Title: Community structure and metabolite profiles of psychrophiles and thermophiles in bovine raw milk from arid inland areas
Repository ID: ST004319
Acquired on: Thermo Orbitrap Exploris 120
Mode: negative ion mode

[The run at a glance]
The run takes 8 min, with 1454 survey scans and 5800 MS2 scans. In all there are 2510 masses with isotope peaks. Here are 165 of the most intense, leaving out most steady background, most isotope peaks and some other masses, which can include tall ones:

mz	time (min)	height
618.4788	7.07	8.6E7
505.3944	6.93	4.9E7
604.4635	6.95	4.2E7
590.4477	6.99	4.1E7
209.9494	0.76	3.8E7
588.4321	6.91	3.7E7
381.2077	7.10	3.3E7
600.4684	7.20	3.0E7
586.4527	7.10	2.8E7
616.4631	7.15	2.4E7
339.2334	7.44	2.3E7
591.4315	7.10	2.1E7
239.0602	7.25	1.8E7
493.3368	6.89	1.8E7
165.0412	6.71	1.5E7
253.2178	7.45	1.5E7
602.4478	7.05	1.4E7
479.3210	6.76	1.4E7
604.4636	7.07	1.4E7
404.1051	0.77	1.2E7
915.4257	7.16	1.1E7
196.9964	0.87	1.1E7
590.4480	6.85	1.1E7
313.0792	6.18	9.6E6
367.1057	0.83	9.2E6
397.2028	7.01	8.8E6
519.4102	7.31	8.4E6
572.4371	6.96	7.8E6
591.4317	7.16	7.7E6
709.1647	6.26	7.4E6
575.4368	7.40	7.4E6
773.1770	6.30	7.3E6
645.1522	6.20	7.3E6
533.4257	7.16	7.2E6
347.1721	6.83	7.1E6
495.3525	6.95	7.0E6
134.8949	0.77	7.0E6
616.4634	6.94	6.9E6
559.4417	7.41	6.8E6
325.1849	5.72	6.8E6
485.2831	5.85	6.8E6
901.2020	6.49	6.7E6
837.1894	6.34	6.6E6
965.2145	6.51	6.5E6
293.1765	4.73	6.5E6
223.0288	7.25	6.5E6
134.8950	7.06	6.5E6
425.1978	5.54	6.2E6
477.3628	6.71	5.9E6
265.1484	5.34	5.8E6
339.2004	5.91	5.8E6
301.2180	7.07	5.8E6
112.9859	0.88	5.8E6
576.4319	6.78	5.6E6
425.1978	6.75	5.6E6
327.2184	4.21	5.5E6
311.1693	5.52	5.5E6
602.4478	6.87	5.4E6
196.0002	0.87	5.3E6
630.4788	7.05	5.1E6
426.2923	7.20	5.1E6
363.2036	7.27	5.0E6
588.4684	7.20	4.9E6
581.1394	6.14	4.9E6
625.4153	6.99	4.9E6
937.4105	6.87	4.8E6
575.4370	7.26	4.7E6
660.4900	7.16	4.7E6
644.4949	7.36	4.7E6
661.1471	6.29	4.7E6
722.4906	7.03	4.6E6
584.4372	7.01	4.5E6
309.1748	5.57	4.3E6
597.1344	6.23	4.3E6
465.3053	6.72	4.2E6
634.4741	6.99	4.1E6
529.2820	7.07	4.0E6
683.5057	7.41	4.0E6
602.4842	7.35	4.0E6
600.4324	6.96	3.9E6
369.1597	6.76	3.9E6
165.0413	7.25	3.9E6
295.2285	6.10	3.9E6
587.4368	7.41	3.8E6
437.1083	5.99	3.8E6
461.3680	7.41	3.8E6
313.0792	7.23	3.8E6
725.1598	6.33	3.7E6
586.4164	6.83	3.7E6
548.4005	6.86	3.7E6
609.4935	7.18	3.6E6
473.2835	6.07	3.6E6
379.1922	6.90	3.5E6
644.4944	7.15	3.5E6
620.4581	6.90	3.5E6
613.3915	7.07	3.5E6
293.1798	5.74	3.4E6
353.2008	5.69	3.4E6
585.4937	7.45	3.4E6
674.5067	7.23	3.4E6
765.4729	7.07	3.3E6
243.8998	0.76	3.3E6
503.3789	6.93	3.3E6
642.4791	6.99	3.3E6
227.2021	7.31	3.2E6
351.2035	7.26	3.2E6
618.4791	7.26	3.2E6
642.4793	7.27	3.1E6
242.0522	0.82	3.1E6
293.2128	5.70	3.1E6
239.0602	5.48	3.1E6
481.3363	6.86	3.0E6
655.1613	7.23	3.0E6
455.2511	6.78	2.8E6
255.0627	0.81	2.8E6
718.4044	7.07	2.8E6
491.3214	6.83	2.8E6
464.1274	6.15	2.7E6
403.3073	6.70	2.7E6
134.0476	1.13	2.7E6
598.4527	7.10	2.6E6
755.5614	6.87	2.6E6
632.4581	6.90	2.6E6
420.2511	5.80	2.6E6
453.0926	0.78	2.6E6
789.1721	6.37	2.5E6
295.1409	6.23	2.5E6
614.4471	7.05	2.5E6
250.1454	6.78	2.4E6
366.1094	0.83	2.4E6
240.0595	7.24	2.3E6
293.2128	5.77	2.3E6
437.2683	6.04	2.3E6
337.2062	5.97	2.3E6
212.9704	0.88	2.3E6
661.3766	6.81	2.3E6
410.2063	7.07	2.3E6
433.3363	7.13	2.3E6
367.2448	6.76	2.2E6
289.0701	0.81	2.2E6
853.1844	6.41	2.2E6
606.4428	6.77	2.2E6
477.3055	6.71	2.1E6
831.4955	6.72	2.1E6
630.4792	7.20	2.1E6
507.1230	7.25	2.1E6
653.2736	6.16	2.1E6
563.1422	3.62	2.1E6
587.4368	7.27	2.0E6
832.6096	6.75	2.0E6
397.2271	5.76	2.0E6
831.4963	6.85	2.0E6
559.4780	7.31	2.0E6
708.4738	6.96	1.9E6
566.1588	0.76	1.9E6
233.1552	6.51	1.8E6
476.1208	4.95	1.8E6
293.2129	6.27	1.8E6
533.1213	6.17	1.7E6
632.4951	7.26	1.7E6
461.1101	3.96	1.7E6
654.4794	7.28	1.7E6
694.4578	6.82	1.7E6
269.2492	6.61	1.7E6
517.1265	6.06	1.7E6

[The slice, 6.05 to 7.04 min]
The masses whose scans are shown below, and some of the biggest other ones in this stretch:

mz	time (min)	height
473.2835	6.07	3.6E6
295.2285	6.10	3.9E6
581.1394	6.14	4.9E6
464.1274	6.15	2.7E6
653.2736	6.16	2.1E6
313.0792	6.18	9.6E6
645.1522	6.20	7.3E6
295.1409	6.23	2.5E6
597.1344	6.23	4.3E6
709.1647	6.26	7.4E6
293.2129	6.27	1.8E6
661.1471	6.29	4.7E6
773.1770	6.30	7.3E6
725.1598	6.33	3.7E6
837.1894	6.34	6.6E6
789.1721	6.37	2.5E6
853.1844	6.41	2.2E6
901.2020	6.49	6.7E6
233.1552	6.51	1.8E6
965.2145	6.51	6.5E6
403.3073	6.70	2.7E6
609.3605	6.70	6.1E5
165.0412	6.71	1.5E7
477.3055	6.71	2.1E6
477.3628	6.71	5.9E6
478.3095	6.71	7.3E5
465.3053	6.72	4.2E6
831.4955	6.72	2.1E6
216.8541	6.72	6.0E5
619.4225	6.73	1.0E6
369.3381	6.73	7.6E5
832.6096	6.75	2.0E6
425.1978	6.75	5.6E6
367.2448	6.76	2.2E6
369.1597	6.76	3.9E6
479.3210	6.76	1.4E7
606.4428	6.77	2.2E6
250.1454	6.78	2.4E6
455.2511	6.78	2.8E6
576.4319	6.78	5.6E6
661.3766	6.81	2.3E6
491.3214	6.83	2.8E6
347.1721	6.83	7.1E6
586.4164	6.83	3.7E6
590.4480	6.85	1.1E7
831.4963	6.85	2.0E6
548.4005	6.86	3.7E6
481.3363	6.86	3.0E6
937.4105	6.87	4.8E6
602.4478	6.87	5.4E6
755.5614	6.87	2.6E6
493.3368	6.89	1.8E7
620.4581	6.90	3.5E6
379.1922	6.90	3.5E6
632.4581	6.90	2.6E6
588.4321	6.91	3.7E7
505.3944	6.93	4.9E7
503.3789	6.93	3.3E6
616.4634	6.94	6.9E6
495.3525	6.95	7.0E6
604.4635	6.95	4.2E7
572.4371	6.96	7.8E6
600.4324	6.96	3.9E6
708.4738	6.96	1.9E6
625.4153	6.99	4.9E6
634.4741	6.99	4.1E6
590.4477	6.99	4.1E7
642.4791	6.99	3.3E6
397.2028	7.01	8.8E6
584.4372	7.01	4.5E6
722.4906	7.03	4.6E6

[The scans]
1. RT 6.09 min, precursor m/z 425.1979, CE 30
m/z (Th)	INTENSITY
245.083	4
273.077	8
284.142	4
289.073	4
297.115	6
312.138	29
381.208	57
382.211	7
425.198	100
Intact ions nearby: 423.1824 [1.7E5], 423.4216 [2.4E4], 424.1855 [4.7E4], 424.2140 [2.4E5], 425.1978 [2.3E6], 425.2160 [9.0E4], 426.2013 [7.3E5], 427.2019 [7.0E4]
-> Composition C25H29O6-; not identified further.
Peak formulas, by exact mass:
245.083 C14H13O4-
273.077 C15H13O5-
289.073 C15H13O6-
297.115 C18H17O4-
312.138 C19H20O4-•
381.208 C24H29O4- (loss of CO2)
425.198 precursor

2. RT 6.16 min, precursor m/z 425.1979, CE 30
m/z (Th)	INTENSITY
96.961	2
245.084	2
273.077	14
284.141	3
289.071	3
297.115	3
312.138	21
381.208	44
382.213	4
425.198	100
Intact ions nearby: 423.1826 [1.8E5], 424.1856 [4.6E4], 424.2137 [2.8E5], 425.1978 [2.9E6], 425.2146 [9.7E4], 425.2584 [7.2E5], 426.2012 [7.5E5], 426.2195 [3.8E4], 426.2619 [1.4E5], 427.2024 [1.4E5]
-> C25H29O6-; most likely C25H30O6 as [M-H]-. No structure assigned.
Peak formulas, by exact mass:
273.077 C15H13O5-
297.115 C18H17O4-
312.138 C19H20O4-•
381.208 C24H29O4- (loss of CO2)
425.198 precursor

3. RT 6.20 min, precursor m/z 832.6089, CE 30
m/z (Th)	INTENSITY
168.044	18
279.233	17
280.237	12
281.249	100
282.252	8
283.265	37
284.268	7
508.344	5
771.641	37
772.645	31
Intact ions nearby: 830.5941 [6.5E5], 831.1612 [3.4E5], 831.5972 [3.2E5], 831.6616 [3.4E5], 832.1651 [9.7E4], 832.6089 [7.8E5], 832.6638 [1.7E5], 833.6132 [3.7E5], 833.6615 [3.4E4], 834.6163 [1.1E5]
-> Lipid PC 36:1 (C44H86NO8P, [M+HCOO]-); chains and positions are not fixed.
Peak formulas, by exact mass:
168.044 C4H11NO4P-
279.233 C18H31O2-
281.249 C18H33O2-
283.265 C18H35O2-

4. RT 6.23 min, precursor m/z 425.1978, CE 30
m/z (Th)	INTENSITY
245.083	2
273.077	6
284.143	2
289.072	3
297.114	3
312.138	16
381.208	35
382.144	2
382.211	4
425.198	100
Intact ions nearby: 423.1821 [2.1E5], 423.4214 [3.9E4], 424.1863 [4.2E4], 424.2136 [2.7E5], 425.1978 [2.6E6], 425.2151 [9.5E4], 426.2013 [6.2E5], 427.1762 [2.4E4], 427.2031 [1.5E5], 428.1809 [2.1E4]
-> Composition C25H29O6-; not identified further.
Peak formulas, by exact mass:
245.083 C14H13O4-
273.077 C15H13O5-
289.072 C15H13O6-
297.114 C18H17O4-
312.138 C19H20O4-•
381.208 C24H29O4- (loss of CO2)
425.198 precursor

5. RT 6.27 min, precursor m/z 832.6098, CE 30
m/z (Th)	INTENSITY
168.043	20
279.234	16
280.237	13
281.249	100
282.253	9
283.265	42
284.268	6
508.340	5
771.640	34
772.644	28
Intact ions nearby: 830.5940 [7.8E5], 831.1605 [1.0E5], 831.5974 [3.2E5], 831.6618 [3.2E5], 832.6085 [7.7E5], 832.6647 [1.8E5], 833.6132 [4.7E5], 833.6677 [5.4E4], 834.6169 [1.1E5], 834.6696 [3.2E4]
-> Lipid PC 36:1 (C44H86NO8P, [M+HCOO]-); chains and positions are not fixed.
Peak formulas, by exact mass:
168.043 C4H11NO4P-
279.234 C18H31O2-
281.249 C18H33O2-
283.265 C18H35O2-

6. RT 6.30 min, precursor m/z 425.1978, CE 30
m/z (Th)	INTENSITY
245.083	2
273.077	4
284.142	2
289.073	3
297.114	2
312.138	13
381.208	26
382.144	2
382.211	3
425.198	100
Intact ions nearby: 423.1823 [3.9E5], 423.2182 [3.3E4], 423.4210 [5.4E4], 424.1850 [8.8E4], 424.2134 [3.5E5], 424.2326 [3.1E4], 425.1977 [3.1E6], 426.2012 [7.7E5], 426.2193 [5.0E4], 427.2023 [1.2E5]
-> Composition C25H29O6-; not identified further.
Peak formulas, by exact mass:
245.083 C14H13O4-
273.077 C15H13O5-
289.073 C15H13O6-
297.114 C18H17O4-
312.138 C19H20O4-•
381.208 C24H29O4- (loss of CO2)
425.198 precursor

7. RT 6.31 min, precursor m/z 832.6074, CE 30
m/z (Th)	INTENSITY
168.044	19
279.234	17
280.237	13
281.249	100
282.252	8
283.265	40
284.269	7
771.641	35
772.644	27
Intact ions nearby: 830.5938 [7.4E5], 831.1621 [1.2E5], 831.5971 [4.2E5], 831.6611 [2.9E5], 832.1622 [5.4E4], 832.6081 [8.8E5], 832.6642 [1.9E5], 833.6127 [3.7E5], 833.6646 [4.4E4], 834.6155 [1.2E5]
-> Lipid PC 36:1 (C44H86NO8P, [M+HCOO]-); chains and positions are not fixed.
Peak formulas, by exact mass:
168.044 C4H11NO4P-
279.234 C18H31O2-
281.249 C18H33O2-
283.265 C18H35O2-

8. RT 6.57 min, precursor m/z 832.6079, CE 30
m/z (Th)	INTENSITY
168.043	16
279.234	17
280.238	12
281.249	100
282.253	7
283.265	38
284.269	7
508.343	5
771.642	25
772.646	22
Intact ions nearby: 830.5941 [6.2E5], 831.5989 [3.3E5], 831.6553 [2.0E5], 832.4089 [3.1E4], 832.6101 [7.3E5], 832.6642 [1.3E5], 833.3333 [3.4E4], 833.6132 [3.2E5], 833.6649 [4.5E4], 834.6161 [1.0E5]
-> Lipid PC 36:1 (C44H86NO8P, [M+HCOO]-); chains and positions are not fixed.
Peak formulas, by exact mass:
168.043 C4H11NO4P-
279.234 C18H31O2-
281.249 C18H33O2-
283.265 C18H35O2-
508.343 C25H51NO7P-

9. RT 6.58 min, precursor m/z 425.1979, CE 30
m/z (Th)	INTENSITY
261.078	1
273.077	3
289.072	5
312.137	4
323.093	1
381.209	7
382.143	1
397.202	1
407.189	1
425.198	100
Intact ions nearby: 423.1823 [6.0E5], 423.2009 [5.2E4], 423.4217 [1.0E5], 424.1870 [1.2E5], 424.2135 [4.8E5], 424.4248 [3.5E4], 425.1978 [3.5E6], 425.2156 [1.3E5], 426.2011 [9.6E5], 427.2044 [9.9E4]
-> Composition C25H29O6-; not identified further.
Peak formulas, by exact mass:
261.078 C14H13O5-
273.077 C15H13O5-
289.072 C15H13O6-
312.137 C19H20O4-•
323.093 C19H15O5-
381.209 C24H29O4- (loss of CO2)
382.143 C22H22O6-•
425.198 precursor

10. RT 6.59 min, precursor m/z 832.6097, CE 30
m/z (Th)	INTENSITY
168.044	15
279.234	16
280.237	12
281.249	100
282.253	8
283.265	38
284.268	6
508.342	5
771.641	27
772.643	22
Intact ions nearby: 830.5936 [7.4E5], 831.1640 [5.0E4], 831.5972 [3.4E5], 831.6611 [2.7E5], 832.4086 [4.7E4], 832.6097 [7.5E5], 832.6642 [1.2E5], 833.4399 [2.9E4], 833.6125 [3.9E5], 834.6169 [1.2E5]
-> Lipid PC 36:1 (C44H86NO8P, [M+HCOO]-); chains and positions are not fixed.
Peak formulas, by exact mass:
168.044 C4H11NO4P-
279.234 C18H31O2-
281.249 C18H33O2-
283.265 C18H35O2-
508.342 C25H51NO7P-

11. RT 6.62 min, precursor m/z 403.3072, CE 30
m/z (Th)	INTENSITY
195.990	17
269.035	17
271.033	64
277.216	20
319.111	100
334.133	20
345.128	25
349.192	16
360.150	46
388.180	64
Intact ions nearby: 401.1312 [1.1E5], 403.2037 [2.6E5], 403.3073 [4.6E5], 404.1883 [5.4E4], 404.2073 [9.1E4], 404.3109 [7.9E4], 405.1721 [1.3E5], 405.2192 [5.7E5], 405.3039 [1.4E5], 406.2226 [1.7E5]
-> Best ion formula, uncertain: C22H43O6-.

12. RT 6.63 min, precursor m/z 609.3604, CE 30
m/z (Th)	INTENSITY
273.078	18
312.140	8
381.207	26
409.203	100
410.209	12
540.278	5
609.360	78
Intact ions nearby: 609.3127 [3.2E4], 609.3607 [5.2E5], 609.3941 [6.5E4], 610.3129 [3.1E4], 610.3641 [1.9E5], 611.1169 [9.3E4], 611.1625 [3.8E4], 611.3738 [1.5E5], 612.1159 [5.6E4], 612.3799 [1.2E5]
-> Best ion formula, uncertain: C40H49O5-. Another ion of the same compound would help confirm this.
Peak formulas, by exact mass:
273.078 C15H13O5-
381.207 C24H29O4-
409.203 C25H29O5-
609.360 precursor

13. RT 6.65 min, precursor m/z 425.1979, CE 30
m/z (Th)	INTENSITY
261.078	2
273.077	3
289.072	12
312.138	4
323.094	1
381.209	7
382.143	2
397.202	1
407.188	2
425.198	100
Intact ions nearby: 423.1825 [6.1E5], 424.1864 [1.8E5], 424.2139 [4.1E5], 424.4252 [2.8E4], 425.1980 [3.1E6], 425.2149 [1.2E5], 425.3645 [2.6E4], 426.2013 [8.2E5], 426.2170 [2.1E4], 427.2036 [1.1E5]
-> Composition C25H29O6-; not identified further.
Peak formulas, by exact mass:
261.078 C14H13O5-
273.077 C15H13O5-
289.072 C15H13O6-
312.138 C19H20O4-•
323.094 C19H15O5-
381.209 C24H29O4- (loss of CO2)
382.143 C22H22O6-•
397.202 C24H29O5- (loss of CO)
407.188 C25H27O5- (loss of H2O)
425.198 precursor

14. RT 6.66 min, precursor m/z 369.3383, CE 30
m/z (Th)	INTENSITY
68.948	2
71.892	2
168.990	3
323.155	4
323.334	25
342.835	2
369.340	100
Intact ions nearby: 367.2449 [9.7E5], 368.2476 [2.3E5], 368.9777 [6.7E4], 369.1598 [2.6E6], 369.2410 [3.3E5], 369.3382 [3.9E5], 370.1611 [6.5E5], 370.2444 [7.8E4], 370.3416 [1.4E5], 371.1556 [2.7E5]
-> Composition C23H45O3-; not identified further.
Peak formulas, by exact mass:
323.334 C22H43O- (loss of CH2O2)
369.340 precursor

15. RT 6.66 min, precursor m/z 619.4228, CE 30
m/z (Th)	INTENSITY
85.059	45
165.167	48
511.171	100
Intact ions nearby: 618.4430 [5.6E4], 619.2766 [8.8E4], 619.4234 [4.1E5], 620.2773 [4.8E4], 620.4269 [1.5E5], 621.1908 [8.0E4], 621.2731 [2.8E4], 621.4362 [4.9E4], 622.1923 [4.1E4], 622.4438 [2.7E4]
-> Best ion formula, uncertain: C36H59O8-.

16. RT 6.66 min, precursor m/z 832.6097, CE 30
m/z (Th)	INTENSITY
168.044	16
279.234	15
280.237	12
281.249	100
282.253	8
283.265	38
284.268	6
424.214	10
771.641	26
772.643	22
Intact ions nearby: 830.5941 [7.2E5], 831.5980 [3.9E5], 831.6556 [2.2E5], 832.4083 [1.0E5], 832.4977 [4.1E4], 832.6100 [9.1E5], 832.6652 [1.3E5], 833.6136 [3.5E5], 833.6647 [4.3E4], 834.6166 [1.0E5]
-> Lipid PC 36:1 (C44H86NO8P, [M+HCOO]-); chains and positions are not fixed.
Peak formulas, by exact mass:
168.044 C4H11NO4P-
279.234 C18H31O2-
281.249 C18H33O2-
283.265 C18H35O2-

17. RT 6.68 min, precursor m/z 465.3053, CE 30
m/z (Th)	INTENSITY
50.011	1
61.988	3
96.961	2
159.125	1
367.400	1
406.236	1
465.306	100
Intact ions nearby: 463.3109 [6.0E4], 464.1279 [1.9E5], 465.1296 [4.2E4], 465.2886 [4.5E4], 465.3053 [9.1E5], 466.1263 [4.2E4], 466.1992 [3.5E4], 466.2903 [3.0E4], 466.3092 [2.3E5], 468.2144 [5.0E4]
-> Best ion formula, uncertain: C27H45O4S-.

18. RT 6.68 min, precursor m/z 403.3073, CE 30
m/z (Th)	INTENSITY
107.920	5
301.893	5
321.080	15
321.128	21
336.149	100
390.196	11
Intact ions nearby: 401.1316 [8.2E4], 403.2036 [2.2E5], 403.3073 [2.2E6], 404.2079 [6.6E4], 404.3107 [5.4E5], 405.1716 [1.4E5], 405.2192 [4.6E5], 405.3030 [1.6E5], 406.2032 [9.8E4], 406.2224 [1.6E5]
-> Best ion formula, uncertain: C22H43O6-. Much of the strong signal is not assigned to this ion.

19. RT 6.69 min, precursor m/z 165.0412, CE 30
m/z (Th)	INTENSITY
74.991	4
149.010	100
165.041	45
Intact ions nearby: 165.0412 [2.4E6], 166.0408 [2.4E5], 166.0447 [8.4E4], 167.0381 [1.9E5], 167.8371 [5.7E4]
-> Formula candidates: C6H13OS2-, score 0.58. If right, neutral C6H14OS2, [M-H]-. If C6H13OS2-: fragments: 149.010 C5H9OS2-, 74.991 C2H3OS-.

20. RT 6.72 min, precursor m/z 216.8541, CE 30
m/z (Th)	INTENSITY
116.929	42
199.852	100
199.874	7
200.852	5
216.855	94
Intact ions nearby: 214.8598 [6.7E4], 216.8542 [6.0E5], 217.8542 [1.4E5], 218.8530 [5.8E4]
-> Reads as inorganic or metal-containing ion.

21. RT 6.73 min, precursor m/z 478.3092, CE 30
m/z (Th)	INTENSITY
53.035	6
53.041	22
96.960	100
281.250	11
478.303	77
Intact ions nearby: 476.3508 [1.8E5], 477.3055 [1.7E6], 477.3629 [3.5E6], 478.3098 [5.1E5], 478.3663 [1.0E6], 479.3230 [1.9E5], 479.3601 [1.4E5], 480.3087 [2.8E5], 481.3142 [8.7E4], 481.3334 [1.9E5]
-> [M-H]- of C28H46O4S; probably CC(C)C(C)C=CC(C)C1CCC2C3CC=C4CC(OS(=O)(=O)O)CCC4(C)C3CCC12C or a near isomer. Likely class: Steroids and steroid derivatives. The selected precursor is its M+1 isotope peak. The spectrum may be mixed.

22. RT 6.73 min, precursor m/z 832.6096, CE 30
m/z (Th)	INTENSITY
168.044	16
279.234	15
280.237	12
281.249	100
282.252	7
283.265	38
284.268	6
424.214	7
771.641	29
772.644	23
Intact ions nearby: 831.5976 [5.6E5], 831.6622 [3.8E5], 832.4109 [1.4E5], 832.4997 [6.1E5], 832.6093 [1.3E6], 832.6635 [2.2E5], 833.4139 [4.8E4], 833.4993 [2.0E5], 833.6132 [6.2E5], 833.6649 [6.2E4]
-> Lipid PC 36:1 (C44H86NO8P, [M+HCOO]-); chains and positions are not fixed.
Peak formulas, by exact mass:
168.044 C4H11NO4P-
279.234 C18H31O2-
281.249 C18H33O2-
283.265 C18H35O2-

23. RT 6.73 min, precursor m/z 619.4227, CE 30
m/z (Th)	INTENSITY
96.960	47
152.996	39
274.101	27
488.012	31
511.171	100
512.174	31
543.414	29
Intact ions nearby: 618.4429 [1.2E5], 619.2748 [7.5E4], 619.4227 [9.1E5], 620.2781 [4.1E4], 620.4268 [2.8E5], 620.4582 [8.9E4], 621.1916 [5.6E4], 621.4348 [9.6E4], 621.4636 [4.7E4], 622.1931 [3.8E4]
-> Best ion formula, uncertain: C36H59O8-.

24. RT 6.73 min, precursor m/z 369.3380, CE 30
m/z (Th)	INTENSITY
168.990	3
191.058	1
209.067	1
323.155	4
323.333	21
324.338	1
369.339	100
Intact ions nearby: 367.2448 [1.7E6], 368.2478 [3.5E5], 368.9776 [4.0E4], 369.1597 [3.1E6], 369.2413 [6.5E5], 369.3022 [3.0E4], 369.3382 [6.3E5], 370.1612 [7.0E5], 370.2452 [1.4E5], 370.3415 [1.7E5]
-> Composition C23H45O3-; not identified further.
Peak formulas, by exact mass:
323.333 C22H43O- (loss of CH2O2)
369.339 precursor

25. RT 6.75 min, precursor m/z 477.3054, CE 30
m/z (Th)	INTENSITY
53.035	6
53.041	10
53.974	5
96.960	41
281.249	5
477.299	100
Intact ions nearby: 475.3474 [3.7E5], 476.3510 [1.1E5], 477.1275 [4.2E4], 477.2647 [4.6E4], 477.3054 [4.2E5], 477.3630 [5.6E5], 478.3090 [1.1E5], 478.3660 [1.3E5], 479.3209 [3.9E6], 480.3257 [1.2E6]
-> [M-H]- of C28H46O4S; probably CC(C)C(C)C=CC(C)C1CCC2C3CC=C4CC(OS(=O)(=O)O)CCC4(C)C3CCC12C or a near isomer. The spectrum may be mixed.
Peak formulas, by exact mass:
96.960 HO4S-
281.249 C18H33O2-

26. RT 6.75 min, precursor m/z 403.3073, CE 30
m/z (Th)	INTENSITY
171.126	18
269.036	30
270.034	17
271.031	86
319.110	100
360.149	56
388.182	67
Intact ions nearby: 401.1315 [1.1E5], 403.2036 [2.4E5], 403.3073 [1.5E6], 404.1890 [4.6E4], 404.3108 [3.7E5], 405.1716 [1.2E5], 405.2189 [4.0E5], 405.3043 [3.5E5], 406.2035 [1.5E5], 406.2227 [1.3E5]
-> Best ion formula, uncertain: C22H43O6-. Much of the strong signal is not assigned to this ion.

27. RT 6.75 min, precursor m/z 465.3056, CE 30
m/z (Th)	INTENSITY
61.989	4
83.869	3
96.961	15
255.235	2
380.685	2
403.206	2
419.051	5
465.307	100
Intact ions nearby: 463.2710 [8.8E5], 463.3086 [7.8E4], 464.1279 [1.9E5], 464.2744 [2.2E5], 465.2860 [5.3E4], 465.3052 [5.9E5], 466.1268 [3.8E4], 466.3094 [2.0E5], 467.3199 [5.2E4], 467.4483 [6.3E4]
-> Composition C27H45O4S-; not identified further.

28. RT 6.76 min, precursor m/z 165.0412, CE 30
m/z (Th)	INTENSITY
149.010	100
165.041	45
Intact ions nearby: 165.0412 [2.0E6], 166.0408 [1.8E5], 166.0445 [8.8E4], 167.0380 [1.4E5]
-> Formula candidates: C6H13OS2-, score 0.57. If right, neutral C6H14OS2, [M-H]-.

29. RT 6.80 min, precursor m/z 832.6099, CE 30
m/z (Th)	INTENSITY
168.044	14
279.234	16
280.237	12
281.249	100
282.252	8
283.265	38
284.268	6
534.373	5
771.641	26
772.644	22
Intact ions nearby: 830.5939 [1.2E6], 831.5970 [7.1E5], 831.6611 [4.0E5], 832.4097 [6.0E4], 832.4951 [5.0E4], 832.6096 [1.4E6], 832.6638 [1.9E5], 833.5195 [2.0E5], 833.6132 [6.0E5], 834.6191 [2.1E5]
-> Lipid PC 36:1 (C44H86NO8P, [M+HCOO]-); chains and positions are not fixed.
Peak formulas, by exact mass:
168.044 C4H11NO4P-
279.234 C18H31O2-
281.249 C18H33O2-
283.265 C18H35O2-

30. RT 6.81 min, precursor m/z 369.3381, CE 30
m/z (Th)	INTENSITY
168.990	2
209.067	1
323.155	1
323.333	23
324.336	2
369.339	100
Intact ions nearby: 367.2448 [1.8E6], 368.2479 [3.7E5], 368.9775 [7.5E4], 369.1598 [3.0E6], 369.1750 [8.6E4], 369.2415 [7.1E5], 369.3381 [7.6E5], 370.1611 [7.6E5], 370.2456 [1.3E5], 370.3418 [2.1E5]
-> Composition C23H45O3-; not identified further.
Peak formulas, by exact mass:
323.333 C22H43O- (loss of CH2O2)
369.339 precursor

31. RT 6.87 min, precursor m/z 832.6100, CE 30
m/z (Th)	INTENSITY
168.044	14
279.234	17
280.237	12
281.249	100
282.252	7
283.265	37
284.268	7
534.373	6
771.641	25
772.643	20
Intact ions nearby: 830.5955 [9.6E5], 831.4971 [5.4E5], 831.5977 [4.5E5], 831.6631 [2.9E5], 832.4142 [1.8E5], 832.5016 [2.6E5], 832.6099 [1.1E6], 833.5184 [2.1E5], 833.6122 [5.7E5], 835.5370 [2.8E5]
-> Lipid PC 36:1 (C44H86NO8P, [M+HCOO]-); chains and positions are not fixed.
Peak formulas, by exact mass:
168.044 C4H11NO4P-
279.234 C18H31O2-
281.249 C18H33O2-
283.265 C18H35O2-

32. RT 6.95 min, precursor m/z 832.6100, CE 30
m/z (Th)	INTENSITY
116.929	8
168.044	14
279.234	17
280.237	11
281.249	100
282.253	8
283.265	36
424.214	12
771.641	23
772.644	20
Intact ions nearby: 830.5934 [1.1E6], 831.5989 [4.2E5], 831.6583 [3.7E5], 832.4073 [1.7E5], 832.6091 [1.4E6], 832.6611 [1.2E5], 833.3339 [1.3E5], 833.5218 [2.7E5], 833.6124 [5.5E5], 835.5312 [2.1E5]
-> Lipid PC 36:1 (C44H86NO8P, [M+HCOO]-); chains and positions are not fixed.
Peak formulas, by exact mass:
168.044 C4H11NO4P-
279.234 C18H31O2-
281.249 C18H33O2-
283.265 C18H35O2-

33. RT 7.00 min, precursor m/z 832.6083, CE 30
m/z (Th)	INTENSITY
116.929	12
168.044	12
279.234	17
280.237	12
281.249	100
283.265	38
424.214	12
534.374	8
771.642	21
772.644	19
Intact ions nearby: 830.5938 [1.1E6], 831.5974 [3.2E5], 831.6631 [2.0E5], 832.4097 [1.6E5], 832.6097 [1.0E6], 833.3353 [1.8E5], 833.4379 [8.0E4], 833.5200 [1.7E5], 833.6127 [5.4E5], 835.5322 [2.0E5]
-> Lipid PC 36:1 (C44H86NO8P, [M+HCOO]-); chains and positions are not fixed.
Peak formulas, by exact mass:
168.044 C4H11NO4P-
279.234 C18H31O2-
281.249 C18H33O2-
283.265 C18H35O2-

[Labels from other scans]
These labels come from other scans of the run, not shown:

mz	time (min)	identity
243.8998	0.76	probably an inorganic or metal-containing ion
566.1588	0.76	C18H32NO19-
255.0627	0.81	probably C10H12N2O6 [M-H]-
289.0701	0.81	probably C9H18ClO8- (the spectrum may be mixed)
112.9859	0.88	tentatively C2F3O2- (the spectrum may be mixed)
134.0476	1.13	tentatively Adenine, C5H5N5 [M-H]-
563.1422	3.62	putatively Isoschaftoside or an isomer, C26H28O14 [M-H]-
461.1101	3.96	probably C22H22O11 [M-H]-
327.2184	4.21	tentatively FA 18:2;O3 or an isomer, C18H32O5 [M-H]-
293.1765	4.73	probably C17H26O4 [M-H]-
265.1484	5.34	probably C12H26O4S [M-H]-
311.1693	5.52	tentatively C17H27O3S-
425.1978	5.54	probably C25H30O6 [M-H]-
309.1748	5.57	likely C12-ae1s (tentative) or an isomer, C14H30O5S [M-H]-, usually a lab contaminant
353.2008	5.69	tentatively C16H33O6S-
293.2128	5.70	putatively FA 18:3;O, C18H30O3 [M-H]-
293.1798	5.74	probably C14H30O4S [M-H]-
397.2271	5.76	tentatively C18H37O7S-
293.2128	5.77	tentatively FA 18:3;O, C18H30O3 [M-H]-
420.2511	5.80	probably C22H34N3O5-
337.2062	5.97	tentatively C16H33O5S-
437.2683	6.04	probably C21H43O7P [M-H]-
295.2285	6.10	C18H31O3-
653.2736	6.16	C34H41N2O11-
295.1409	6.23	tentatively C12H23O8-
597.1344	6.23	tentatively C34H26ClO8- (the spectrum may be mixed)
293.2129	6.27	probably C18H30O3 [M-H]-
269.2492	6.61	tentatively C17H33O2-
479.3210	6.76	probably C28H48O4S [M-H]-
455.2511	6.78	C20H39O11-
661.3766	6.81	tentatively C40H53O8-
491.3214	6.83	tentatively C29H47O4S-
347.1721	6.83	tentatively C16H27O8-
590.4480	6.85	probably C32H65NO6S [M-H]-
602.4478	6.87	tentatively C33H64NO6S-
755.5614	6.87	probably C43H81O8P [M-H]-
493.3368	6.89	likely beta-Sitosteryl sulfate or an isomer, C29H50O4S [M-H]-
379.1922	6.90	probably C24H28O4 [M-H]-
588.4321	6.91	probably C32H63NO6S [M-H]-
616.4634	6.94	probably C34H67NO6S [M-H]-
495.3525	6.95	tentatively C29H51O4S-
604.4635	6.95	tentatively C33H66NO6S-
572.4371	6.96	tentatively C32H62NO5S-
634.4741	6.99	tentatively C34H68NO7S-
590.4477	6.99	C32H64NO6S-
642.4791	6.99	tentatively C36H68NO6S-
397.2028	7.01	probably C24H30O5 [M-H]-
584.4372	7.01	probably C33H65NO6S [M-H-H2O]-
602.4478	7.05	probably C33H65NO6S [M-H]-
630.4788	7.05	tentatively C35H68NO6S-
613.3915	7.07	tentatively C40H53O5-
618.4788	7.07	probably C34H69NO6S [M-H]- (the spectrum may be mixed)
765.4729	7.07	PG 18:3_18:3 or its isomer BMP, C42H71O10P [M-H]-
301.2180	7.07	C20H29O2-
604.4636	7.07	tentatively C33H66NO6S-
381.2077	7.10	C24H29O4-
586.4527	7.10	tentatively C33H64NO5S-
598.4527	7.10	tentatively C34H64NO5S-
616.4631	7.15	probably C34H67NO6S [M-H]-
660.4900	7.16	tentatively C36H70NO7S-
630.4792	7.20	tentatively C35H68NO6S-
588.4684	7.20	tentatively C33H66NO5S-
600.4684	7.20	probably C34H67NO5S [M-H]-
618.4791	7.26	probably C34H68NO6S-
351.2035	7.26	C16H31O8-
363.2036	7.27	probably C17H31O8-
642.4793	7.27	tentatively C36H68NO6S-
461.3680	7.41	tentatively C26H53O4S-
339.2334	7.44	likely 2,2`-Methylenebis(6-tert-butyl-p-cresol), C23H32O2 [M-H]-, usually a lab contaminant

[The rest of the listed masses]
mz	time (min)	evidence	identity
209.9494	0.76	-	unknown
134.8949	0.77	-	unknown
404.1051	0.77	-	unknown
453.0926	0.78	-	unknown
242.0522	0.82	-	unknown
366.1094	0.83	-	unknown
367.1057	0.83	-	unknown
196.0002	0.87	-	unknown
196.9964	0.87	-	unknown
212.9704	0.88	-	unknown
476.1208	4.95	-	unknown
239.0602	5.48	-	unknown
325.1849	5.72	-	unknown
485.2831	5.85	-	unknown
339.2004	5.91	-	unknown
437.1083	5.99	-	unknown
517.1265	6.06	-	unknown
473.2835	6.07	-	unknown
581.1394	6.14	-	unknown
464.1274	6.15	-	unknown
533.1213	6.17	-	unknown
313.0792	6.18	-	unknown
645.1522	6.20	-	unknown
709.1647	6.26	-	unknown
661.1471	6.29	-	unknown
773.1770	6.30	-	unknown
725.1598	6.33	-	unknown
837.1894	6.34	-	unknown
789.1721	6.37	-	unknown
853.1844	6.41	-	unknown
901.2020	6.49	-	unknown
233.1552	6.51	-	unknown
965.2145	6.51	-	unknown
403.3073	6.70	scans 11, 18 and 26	tentatively C22H43O6-
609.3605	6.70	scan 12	tentatively C40H49O5-
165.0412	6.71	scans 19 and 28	unknown
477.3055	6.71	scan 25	likely CC(C)C(C)C=CC(C)C1CCC2C3CC=C4CC(OS(=O)(=O)O)CCC4(C)C3CCC12C or an isomer, C28H46O4S [M-H]- (the spectrum may be mixed)
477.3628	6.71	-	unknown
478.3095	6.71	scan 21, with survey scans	probably an isotope peak of 477.3055
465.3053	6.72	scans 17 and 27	tentatively C27H45O4S-
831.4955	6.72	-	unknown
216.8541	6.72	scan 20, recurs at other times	probably an inorganic or metal-containing ion (perhaps background, or a peak's tail)
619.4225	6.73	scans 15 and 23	tentatively C36H59O8-
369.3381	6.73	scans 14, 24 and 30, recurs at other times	C23H45O3- (perhaps background, or a peak's tail)
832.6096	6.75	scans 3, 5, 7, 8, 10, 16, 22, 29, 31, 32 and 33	PC 36:1, C44H86NO8P [M+HCOO]-
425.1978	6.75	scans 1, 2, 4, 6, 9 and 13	probably C25H30O6 [M-H]-
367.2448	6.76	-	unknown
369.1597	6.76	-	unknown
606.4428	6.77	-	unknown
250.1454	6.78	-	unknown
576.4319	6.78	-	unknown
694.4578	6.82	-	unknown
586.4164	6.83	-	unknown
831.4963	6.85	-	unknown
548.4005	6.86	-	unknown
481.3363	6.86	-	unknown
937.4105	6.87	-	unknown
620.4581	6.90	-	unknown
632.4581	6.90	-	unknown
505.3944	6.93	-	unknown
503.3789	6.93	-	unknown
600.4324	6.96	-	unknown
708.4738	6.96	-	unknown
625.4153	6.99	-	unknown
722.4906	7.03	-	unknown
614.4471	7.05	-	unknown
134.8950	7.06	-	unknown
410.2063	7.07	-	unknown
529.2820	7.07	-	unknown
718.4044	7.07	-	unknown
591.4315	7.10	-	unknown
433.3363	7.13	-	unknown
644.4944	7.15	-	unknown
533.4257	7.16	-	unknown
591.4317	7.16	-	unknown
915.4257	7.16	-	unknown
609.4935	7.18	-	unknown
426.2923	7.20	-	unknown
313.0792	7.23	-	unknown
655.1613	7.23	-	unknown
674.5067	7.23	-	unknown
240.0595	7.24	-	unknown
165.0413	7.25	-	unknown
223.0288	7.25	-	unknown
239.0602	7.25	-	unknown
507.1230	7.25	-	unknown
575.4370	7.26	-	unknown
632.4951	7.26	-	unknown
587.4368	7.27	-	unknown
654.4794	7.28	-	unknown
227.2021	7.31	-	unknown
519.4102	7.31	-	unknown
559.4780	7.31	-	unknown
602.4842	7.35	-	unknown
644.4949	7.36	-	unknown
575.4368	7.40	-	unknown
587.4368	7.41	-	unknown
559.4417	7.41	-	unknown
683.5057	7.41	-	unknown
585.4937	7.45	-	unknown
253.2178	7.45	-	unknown